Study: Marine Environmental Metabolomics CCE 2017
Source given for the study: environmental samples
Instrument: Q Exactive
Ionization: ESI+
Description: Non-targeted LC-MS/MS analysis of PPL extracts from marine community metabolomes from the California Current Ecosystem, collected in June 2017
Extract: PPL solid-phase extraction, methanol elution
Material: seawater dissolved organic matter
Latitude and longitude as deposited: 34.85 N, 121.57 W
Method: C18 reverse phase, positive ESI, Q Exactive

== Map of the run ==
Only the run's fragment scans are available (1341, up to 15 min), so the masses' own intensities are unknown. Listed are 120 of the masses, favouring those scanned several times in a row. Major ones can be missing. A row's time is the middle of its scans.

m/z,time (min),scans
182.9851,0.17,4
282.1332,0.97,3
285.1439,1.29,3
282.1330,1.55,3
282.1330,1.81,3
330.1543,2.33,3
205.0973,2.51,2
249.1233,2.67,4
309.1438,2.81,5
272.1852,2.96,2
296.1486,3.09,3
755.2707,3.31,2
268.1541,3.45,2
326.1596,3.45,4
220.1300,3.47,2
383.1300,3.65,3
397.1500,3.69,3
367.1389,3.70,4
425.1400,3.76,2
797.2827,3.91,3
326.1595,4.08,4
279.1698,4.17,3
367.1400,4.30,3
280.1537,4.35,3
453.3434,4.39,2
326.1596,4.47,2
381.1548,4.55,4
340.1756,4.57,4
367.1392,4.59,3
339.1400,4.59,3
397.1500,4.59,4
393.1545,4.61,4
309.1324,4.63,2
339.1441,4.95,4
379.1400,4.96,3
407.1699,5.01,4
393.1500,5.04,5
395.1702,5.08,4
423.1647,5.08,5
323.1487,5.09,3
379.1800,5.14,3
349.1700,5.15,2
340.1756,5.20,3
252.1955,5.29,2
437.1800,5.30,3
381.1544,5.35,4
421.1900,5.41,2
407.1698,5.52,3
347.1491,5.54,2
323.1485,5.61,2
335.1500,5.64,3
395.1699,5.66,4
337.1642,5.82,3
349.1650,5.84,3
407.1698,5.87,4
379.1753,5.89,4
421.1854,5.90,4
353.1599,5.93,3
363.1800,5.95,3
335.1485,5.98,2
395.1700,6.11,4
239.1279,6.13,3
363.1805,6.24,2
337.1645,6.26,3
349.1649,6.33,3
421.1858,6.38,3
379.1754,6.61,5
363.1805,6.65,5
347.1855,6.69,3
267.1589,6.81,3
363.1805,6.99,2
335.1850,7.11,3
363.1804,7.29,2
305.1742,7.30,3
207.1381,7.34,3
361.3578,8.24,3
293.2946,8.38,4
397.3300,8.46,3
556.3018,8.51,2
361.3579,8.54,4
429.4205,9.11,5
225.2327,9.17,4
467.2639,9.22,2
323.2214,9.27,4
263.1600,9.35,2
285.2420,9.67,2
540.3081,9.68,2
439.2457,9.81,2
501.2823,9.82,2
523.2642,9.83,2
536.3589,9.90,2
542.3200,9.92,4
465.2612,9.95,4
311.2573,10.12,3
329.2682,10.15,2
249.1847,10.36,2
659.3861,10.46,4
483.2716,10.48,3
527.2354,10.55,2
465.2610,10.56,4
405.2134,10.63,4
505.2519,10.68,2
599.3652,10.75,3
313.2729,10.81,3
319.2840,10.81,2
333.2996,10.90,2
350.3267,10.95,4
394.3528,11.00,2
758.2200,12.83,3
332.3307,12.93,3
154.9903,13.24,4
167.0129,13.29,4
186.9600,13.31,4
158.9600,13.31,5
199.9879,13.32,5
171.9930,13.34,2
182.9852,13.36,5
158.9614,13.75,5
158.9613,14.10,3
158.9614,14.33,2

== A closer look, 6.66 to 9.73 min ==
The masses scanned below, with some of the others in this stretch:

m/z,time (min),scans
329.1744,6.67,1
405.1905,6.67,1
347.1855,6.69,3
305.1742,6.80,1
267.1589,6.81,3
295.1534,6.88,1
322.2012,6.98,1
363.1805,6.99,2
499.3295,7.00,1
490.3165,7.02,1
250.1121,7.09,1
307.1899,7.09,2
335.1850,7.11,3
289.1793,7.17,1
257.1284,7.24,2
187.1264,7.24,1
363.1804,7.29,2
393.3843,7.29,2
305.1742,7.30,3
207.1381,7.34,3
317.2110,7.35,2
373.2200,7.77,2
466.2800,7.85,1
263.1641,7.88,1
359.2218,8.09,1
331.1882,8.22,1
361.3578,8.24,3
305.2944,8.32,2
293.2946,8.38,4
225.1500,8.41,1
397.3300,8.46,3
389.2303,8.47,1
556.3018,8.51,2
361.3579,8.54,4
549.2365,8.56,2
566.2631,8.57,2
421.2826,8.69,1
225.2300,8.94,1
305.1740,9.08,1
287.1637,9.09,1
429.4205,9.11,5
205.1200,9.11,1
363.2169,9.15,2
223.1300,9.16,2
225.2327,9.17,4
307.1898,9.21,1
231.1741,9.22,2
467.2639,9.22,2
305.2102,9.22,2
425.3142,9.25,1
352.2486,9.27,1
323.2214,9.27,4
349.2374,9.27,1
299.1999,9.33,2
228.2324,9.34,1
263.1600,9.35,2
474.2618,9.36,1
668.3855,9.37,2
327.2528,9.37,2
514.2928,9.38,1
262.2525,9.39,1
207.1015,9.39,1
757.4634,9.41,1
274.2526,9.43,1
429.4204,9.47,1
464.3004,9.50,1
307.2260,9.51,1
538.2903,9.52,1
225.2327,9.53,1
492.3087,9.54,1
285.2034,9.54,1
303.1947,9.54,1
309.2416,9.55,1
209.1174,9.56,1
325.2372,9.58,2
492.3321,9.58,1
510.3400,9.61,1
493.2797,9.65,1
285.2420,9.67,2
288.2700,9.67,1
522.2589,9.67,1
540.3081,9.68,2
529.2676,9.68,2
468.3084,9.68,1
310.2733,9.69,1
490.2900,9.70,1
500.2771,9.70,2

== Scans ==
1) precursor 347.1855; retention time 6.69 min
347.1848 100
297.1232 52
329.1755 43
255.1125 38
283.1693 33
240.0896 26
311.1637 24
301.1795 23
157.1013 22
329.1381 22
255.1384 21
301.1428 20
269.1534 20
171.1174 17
The ion is C20H27O5+.
Assigned peaks: 347.1848 C20H27O5+ (precursor); 329.1755 C20H25O4+; 311.1637 C20H23O3+; 301.1795 C19H25O3+; 301.1428 C18H21O4+; 283.1693 C19H23O2+; 269.1534 C18H21O2+; 255.1384 C17H19O2+; 171.1174 C13H15+; 157.1013 C12H13+

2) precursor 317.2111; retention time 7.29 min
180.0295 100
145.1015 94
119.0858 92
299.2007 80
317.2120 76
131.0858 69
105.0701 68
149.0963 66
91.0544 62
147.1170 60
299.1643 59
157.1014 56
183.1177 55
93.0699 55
The ion is C20H29O3+.
Assigned peaks: 317.2120 C20H29O3+ (precursor); 299.2007 C20H27O2+; 183.1177 C14H15+; 157.1014 C12H13+; 149.0963 C10H13O+; 147.1170 C11H15+; 131.0858 C10H11+; 119.0858 C9H11+; 105.0701 C8H9+; 93.0699 C7H9+; 91.0544 C7H7+

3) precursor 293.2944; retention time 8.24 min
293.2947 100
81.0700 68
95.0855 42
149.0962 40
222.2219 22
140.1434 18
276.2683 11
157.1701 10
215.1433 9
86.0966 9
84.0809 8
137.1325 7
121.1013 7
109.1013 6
Likely formula C19H36N2 ([M+H]+, ion C19H37N2+). This scan alone may not settle the call.
Assigned peaks: 293.2947 C19H37N2+ (precursor); 276.2683 C19H34N+; 222.2219 C15H28N+; 157.1701 C9H21N2+; 140.1434 C9H18N+; 137.1325 C10H17+; 121.1013 C9H13+; 109.1013 C8H13+; 95.0855 C7H11+; 86.0966 C5H12N+; 84.0809 C5H10N+; 81.0700 C6H9+

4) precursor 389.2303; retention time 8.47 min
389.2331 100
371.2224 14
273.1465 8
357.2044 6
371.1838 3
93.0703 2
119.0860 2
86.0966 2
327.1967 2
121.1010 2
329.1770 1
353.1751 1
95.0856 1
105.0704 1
Neutral losses: CH4O to 357.2044. Fragments with one fitting formula: 121.1010 C9H13+, 119.0860 C9H11+, 105.0704 C8H9+, 95.0856 C7H11+, 93.0703 C7H9+, 86.0966 C5H12N+.

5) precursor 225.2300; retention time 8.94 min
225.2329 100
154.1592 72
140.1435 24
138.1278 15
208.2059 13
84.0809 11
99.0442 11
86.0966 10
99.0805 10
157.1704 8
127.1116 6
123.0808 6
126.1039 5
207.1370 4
Likely formula C14H28N2 ([M+H]+, ion C14H29N2+).
Assigned peaks: 225.2329 C14H29N2+ (precursor); 208.2059 C14H26N+; 157.1704 C9H21N2+; 154.1592 C10H20N+; 140.1435 C9H18N+; 138.1278 C9H16N+; 86.0966 C5H12N+; 84.0809 C5H10N+

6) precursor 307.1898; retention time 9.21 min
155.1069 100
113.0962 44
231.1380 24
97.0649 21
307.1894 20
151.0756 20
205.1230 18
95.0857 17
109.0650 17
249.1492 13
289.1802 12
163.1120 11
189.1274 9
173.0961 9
The ion is C18H27O4+.
Assigned peaks: 307.1894 C18H27O4+ (precursor); 289.1802 C18H25O3+; 249.1492 C15H21O3+; 231.1380 C15H19O2+; 205.1230 C13H17O2+; 189.1274 C13H17O+; 173.0961 C12H13O+; 163.1120 C11H15O+; 155.1069 C9H15O2+; 151.0756 C9H11O2+; 113.0962 C7H13O+; 109.0650 C7H9O+; 97.0649 C6H9O+; 95.0857 C7H11+

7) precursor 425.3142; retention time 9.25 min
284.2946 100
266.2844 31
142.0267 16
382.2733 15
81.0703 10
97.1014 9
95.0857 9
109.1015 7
Likely formula C20H45N2O5P ([M+H]+, ion C20H46N2O5P+). Class: Organic phosphoric acids and derivatives.
Possible structures for C20H45N2O5P [M+H]+ (probability): CCCCCCCCCCCCCCCC(O)C(N)COP(=O)(O)OCCN (in silico) 0.19; something else 0.81
Assigned peaks: 382.2733 C18H41NO5P+; 284.2946 C18H38NO+; 266.2844 C18H36N+; 142.0267 C2H9NO4P+; 109.1015 C8H13+; 97.1014 C7H13+; 95.0857 C7H11+; 81.0703 C6H9+

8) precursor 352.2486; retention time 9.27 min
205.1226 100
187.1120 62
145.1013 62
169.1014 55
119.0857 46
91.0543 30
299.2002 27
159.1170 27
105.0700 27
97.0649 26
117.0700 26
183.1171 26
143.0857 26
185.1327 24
Likely formula C20H30O4 ([M+NH4]+, ion C20H34NO4+).
Assigned peaks: 299.2002 C20H27O2+; 205.1226 C13H17O2+; 187.1120 C13H15O+; 185.1327 C14H17+; 183.1171 C14H15+; 169.1014 C13H13+; 159.1170 C12H15+; 143.0857 C11H11+; 119.0857 C9H11+; 117.0700 C9H9+; 105.0700 C8H9+; 97.0649 C6H9O+; 91.0543 C7H7+

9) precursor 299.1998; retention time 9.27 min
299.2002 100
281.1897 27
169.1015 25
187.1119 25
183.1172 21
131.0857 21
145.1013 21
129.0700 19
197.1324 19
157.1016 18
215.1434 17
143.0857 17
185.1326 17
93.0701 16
Appears at about the same time as scan 8, and the two masses fit one molecule, C20H30O4, as [M+NH4]+ there and [M+H-2H2O]+ here. So this ion is probably C20H27O2+.
Assigned peaks: 299.2002 C20H27O2+ (precursor); 281.1897 C20H25O+; 215.1434 C15H19O+; 197.1324 C15H17+; 187.1119 C13H15O+; 185.1326 C14H17+; 183.1172 C14H15+; 169.1015 C13H13+; 157.1016 C12H13+; 143.0857 C11H11+; 131.0857 C10H11+; 129.0700 C10H9+; 93.0701 C7H9+

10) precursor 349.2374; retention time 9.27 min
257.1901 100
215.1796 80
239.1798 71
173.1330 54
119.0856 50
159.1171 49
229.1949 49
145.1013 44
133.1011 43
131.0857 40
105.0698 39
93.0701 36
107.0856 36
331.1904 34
The ion is C21H33O4+.
Assigned peaks: 257.1901 C18H25O+; 239.1798 C18H23+; 229.1949 C17H25+; 215.1796 C16H23+; 173.1330 C13H17+; 159.1171 C12H15+; 131.0857 C10H11+; 119.0856 C9H11+; 107.0856 C8H11+; 105.0698 C8H9+; 93.0701 C7H9+

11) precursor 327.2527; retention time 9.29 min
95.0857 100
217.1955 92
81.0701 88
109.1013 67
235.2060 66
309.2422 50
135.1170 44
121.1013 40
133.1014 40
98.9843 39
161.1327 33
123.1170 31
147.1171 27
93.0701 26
The ion is C19H35O4+.
Assigned peaks: 309.2422 C19H33O3+; 235.2060 C16H27O+; 217.1955 C16H25+; 161.1327 C12H17+; 147.1171 C11H15+; 135.1170 C10H15+; 123.1170 C9H15+; 121.1013 C9H13+; 109.1013 C8H13+; 95.0857 C7H11+; 93.0701 C7H9+; 81.0701 C6H9+

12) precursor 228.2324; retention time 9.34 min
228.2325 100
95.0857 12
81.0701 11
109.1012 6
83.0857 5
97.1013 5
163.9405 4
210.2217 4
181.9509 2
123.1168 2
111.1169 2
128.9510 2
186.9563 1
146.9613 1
Likely formula C14H29NO ([M+H]+, ion C14H30NO+).
Assigned peaks: 228.2325 C14H30NO+ (precursor); 210.2217 C14H28N+; 123.1168 C9H15+; 111.1169 C8H15+; 109.1012 C8H13+; 97.1013 C7H13+; 95.0857 C7H11+; 83.0857 C6H11+; 81.0701 C6H9+

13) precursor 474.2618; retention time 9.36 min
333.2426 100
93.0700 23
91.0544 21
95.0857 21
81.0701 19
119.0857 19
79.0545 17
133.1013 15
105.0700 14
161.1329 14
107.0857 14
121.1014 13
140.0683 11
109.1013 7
Lipid: LPE 18:4 (C23H40NO7P, [M+H]+).
Assigned peaks: 333.2426 C21H33O3+; 161.1329 C12H17+; 121.1014 C9H13+; 119.0857 C9H11+; 109.1013 C8H13+; 107.0857 C8H11+; 105.0700 C8H9+; 95.0857 C7H11+; 93.0700 C7H9+; 91.0544 C7H7+; 81.0701 C6H9+; 79.0545 C6H7+

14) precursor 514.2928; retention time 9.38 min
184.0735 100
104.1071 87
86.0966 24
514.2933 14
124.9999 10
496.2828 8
Probably LPC 18:5, C26H44NO7P, as [M+H]+.
Assigned peaks: 514.2933 C26H45NO7P+ (precursor); 496.2828 C26H43NO6P+; 184.0735 C5H15NO4P+; 124.9999 C2H6O4P+; 104.1071 C5H14NO+; 86.0966 C5H12N+

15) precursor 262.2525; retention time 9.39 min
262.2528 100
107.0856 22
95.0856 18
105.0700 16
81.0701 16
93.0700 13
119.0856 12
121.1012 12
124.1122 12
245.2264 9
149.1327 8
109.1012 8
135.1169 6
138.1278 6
The ion is C18H32N+.
Assigned peaks: 262.2528 C18H32N+ (precursor); 245.2264 C18H29+; 149.1327 C11H17+; 138.1278 C9H16N+; 135.1169 C10H15+; 124.1122 C8H14N+; 121.1012 C9H13+; 119.0856 C9H11+; 109.1012 C8H13+; 107.0856 C8H11+; 105.0700 C8H9+; 95.0856 C7H11+; 93.0700 C7H9+; 81.0701 C6H9+

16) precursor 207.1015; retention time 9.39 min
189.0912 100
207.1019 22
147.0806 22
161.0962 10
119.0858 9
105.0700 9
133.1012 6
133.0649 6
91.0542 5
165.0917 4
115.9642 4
Likely formula C12H14O3 ([M+H]+, ion C12H15O3+).
Assigned peaks: 207.1019 C12H15O3+ (precursor); 189.0912 C12H13O2+; 165.0917 C10H13O2+; 161.0962 C11H13O+; 147.0806 C10H11O+; 133.0649 C9H9O+; 119.0858 C9H11+; 105.0700 C8H9+; 91.0542 C7H7+

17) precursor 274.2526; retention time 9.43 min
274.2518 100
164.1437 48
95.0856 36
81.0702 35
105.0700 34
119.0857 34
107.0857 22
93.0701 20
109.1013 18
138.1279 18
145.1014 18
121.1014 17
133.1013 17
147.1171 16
Likely formula C19H31N ([M+H]+, ion C19H32N+).
Assigned peaks: 274.2518 C19H32N+ (precursor); 164.1437 C11H18N+; 147.1171 C11H15+; 138.1279 C9H16N+; 121.1014 C9H13+; 119.0857 C9H11+; 109.1013 C8H13+; 107.0857 C8H11+; 105.0700 C8H9+; 95.0856 C7H11+; 93.0701 C7H9+; 81.0702 C6H9+

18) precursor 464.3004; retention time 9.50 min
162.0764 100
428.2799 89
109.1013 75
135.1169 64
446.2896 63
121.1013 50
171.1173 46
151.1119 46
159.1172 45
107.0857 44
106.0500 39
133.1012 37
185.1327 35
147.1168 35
The ion is C26H42NO6+.
Assigned peaks: 446.2896 C26H40NO5+; 428.2799 C26H38NO4+; 185.1327 C14H17+; 171.1173 C13H15+; 162.0764 C6H12NO4+; 159.1172 C12H15+; 151.1119 C10H15O+; 147.1168 C11H15+; 135.1169 C10H15+; 121.1013 C9H13+; 109.1013 C8H13+; 107.0857 C8H11+; 106.0500 C3H8NO3+

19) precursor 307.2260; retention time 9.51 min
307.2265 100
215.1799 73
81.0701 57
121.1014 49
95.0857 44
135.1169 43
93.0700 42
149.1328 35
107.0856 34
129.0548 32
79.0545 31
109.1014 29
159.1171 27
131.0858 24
The ion is C19H31O3+.
Assigned peaks: 307.2265 C19H31O3+ (precursor); 215.1799 C16H23+; 159.1171 C12H15+; 149.1328 C11H17+; 135.1169 C10H15+; 131.0858 C10H11+; 129.0548 C6H9O3+; 121.1014 C9H13+; 109.1014 C8H13+; 107.0856 C8H11+; 95.0857 C7H11+; 93.0700 C7H9+; 81.0701 C6H9+; 79.0545 C6H7+

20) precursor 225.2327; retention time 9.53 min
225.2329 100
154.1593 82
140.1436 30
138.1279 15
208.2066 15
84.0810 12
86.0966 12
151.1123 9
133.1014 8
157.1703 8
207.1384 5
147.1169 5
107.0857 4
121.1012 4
Likely formula C14H28N2 ([M+H]+, ion C14H29N2+).
Assigned peaks: 225.2329 C14H29N2+ (precursor); 208.2066 C14H26N+; 157.1703 C9H21N2+; 154.1593 C10H20N+; 140.1436 C9H18N+; 138.1279 C9H16N+; 121.1012 C9H13+; 107.0857 C8H11+; 86.0966 C5H12N+; 84.0810 C5H10N+

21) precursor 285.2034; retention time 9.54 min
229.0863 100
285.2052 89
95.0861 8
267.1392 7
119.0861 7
The ion is C14H30NaO4+. Another ion of the same compound would help confirm this.

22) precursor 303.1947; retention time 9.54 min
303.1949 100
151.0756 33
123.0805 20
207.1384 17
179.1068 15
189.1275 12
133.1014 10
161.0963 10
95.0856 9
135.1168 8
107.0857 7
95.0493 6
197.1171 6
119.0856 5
The ion is C19H27O3+.
Assigned peaks: 303.1949 C19H27O3+ (precursor); 207.1384 C13H19O2+; 197.1171 C11H17O3+; 189.1275 C13H17O+; 179.1068 C11H15O2+; 161.0963 C11H13O+; 151.0756 C9H11O2+; 135.1168 C10H15+; 123.0805 C8H11O+; 119.0856 C9H11+; 107.0857 C8H11+; 95.0856 C7H11+; 95.0493 C6H7O+

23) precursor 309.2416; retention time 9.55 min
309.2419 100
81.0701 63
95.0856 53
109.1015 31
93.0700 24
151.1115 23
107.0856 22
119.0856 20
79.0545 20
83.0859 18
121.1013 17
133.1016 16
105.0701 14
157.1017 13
The ion is C19H33O3+. May be an in-source fragment.
Assigned peaks: 309.2419 C19H33O3+ (precursor); 157.1017 C12H13+; 151.1115 C10H15O+; 121.1013 C9H13+; 119.0856 C9H11+; 109.1015 C8H13+; 107.0856 C8H11+; 105.0701 C8H9+; 95.0856 C7H11+; 93.0700 C7H9+; 83.0859 C6H11+; 81.0701 C6H9+; 79.0545 C6H7+

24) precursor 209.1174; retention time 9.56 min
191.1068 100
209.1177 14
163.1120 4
Likely formula C12H16O3 ([M+H]+, ion C12H17O3+).
Assigned peaks: 209.1177 C12H17O3+ (precursor); 191.1068 C12H15O2+; 163.1120 C11H15O+

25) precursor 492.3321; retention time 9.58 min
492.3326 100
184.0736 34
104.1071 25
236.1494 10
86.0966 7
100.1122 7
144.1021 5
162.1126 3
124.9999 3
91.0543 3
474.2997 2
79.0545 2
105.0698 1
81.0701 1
Fragments are those of a lyso-DGTS or lyso-DGTA betaine lipid. Mass fits LDGTS 18:5, C28H45NO6, as [M+H]+.
Assigned peaks: 492.3326 C28H46NO6+ (precursor); 236.1494 C10H22NO5+; 162.1126 C7H16NO3+; 144.1021 C7H14NO2+; 105.0698 C8H9+; 100.1122 C6H14N+; 91.0543 C7H7+; 81.0701 C6H9+; 79.0545 C6H7+

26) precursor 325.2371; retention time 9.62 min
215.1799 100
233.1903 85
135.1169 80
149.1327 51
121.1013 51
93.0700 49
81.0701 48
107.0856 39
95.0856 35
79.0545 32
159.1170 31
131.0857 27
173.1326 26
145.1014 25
The ion is C19H33O4+.
Assigned peaks: 233.1903 C16H25O+; 215.1799 C16H23+; 173.1326 C13H17+; 159.1170 C12H15+; 149.1327 C11H17+; 135.1169 C10H15+; 131.0857 C10H11+; 121.1013 C9H13+; 107.0856 C8H11+; 95.0856 C7H11+; 93.0700 C7H9+; 81.0701 C6H9+; 79.0545 C6H7+

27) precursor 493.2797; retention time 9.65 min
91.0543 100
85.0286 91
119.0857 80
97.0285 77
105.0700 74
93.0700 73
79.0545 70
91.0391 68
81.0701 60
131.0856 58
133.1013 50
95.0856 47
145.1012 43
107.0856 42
The ion is C27H41O8+.
Assigned peaks: 131.0856 C10H11+; 119.0857 C9H11+; 107.0856 C8H11+; 105.0700 C8H9+; 97.0285 C5H5O2+; 95.0856 C7H11+; 93.0700 C7H9+; 91.0543 C7H7+; 91.0391 C3H7O3+; 85.0286 C4H5O2+; 81.0701 C6H9+; 79.0545 C6H7+

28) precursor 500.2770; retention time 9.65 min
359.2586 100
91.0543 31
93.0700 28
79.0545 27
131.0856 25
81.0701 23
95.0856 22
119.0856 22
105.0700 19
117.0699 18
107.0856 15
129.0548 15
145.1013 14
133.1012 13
Level 3: LPE 20:5 | C25H42NO7P | [M+H]+. Double-bond position and branching are not determined.
Assigned peaks: 359.2586 C23H35O3+; 131.0856 C10H11+; 129.0548 C6H9O3+; 119.0856 C9H11+; 117.0699 C9H9+; 107.0856 C8H11+; 105.0700 C8H9+; 95.0856 C7H11+; 93.0700 C7H9+; 91.0543 C7H7+; 81.0701 C6H9+; 79.0545 C6H7+

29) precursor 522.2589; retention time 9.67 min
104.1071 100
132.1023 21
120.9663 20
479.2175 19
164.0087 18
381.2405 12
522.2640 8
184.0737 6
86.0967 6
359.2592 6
Elutes with scan 28, and the two masses fit one molecule, C25H42NO7P, as [M+H]+ there and [M+Na]+ here. The ion is then C25H42NNaO7P+.
Assigned peaks: 522.2640 C25H42NNaO7P+ (precursor); 479.2175 C23H37NaO7P+; 359.2592 C23H35O3+; 164.0087 C2H8NNaO4P+; 132.1023 C6H14NO2+; 104.1071 C5H14NO+; 86.0967 C5H12N+

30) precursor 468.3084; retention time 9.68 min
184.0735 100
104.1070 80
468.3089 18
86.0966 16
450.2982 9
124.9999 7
lysophosphatidylcholine; LPC 14:0; C22H46NO7P; [M+H]+. The spectrum gives chain length, not branching or attachment site.
Assigned peaks: 468.3089 C22H47NO7P+ (precursor); 450.2982 C22H45NO6P+; 184.0735 C5H15NO4P+; 124.9999 C2H6O4P+; 104.1070 C5H14NO+; 86.0966 C5H12N+

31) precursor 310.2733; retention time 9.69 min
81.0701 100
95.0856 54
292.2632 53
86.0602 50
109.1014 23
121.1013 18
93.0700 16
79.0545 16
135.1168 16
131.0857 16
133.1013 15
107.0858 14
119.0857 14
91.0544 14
The ion is C19H36NO2+.
Assigned peaks: 292.2632 C19H34NO+; 135.1168 C10H15+; 131.0857 C10H11+; 121.1013 C9H13+; 119.0857 C9H11+; 109.1014 C8H13+; 107.0858 C8H11+; 95.0856 C7H11+; 93.0700 C7H9+; 91.0544 C7H7+; 86.0602 C4H8NO+; 81.0701 C6H9+; 79.0545 C6H7+

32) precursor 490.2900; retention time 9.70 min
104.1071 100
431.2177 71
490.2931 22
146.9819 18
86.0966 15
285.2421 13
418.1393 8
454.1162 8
Elutes with scan 30, and together they fit one molecule, C22H46NO7P, as [M+H]+ there and [M+Na]+ here. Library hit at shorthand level: LPC 14:0 | C22H46NO7P | [M+Na]+.
Assigned peaks: 490.2931 C22H46NNaO7P+ (precursor); 431.2177 C19H37NaO7P+; 285.2421 C17H33O3+; 146.9819 C2H5NaO4P+; 104.1071 C5H14NO+; 86.0966 C5H12N+

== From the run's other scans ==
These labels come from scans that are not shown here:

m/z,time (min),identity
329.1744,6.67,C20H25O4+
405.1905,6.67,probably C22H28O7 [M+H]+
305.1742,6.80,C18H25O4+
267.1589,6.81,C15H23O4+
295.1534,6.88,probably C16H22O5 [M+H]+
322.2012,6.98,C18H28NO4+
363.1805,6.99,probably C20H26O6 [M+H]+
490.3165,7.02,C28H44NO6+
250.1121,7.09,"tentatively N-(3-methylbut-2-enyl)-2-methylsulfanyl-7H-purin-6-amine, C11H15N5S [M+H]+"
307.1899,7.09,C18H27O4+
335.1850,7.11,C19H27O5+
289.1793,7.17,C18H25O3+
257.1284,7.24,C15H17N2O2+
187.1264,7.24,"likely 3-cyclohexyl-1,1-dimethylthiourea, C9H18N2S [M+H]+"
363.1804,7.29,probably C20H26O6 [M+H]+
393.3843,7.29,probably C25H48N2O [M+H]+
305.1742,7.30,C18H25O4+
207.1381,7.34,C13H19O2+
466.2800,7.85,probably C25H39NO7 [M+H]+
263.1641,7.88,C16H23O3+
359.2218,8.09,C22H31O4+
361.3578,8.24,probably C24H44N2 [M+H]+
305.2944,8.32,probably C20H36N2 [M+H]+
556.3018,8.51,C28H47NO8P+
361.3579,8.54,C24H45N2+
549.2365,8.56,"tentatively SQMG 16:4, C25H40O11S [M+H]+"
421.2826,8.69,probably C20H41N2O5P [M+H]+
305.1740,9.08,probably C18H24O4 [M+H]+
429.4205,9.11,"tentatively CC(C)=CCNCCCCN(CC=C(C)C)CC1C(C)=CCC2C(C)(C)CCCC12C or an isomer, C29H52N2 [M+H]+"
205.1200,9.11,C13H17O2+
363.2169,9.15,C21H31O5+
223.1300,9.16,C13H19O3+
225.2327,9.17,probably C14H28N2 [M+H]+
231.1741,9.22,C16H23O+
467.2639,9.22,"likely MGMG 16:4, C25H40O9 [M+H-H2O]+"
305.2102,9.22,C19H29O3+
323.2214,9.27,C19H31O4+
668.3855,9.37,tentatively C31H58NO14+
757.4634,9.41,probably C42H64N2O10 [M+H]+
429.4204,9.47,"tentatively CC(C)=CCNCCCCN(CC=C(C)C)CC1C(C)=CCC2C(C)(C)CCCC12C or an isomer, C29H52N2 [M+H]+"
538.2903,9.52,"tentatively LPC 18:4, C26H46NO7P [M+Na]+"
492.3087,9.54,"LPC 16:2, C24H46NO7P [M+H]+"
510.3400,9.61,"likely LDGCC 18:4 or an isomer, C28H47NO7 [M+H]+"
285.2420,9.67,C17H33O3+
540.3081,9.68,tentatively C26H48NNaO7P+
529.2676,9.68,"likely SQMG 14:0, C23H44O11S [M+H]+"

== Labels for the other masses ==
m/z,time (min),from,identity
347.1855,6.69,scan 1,C20H27O5+
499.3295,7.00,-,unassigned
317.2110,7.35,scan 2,C20H29O3+
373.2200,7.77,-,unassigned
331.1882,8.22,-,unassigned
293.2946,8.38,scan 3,probably C19H36N2 [M+H]+
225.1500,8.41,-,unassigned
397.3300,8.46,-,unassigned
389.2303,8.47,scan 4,unassigned
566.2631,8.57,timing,probably [M+NH4]+ of the molecule that gives 549.2365 (tentatively SQMG 16:4)
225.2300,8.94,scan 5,probably C14H28N2 [M+H]+
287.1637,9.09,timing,probably [M+H-H2O]+ of the molecule that gives 305.1740 (C18H24O4)
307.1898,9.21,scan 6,C18H27O4+
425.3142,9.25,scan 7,probably C20H45N2O5P [M+H]+
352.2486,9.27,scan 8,probably C20H30O4 [M+NH4]+
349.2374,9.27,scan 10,C21H33O4+
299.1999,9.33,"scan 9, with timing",probably [M+H-2H2O]+ of the molecule that gives 352.2486 (C20H30O4)
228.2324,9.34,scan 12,probably C14H29NO [M+H]+
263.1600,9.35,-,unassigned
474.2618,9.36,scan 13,"LPE 18:4, C23H40NO7P [M+H]+"
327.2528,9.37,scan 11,C19H35O4+
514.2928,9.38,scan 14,"likely LPC 18:5, C26H44NO7P [M+H]+"
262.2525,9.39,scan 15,C18H32N+
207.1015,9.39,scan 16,probably C12H14O3 [M+H]+
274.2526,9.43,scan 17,probably C19H31N [M+H]+
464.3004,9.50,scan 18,C26H42NO6+
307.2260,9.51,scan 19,C19H31O3+
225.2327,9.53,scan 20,probably C14H28N2 [M+H]+
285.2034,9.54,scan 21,probably C14H30NaO4+
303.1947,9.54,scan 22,C19H27O3+
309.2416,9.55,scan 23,C19H33O3+
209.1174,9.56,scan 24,probably C12H16O3 [M+H]+
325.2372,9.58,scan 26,C19H33O4+
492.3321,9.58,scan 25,"LDGTS 18:5, C28H45NO6 [M+H]+"
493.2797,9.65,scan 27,C27H41O8+
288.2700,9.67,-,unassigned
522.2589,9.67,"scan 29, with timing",probably [M+Na]+ of the molecule that gives 500.2771 (LPE 20:5)
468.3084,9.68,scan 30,"LPC 14:0, C22H46NO7P [M+H]+"
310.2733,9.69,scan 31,C19H36NO2+
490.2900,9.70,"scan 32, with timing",probably [M+Na]+ of the molecule that gives 468.3084 (LPC 14:0)
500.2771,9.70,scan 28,"LPE 20:5, C25H42NO7P [M+H]+"

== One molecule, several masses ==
- At 8.56 min, 2 masses probably come from one molecule, tentatively SQMG 16:4 (C25H40O11S): 549.2365 [M+H]+ and 566.2631 [M+NH4]+.
- At 9.08 min, 2 masses probably come from one molecule, C18H24O4: 305.1740 [M+H]+ and 287.1637 [M+H-H2O]+.
- At 9.27 min, 2 masses probably come from one molecule, C20H30O4: 352.2486 [M+NH4]+ and 299.1999 [M+H-2H2O]+.
- At 9.68 min, 2 masses probably come from one molecule, LPC 14:0 (C22H46NO7P): 468.3084 [M+H]+ and 490.2900 [M+Na]+.
- At 9.70 min, 2 masses probably come from one molecule, LPE 20:5 (C25H42NO7P): 500.2771 [M+H]+ and 522.2589 [M+Na]+.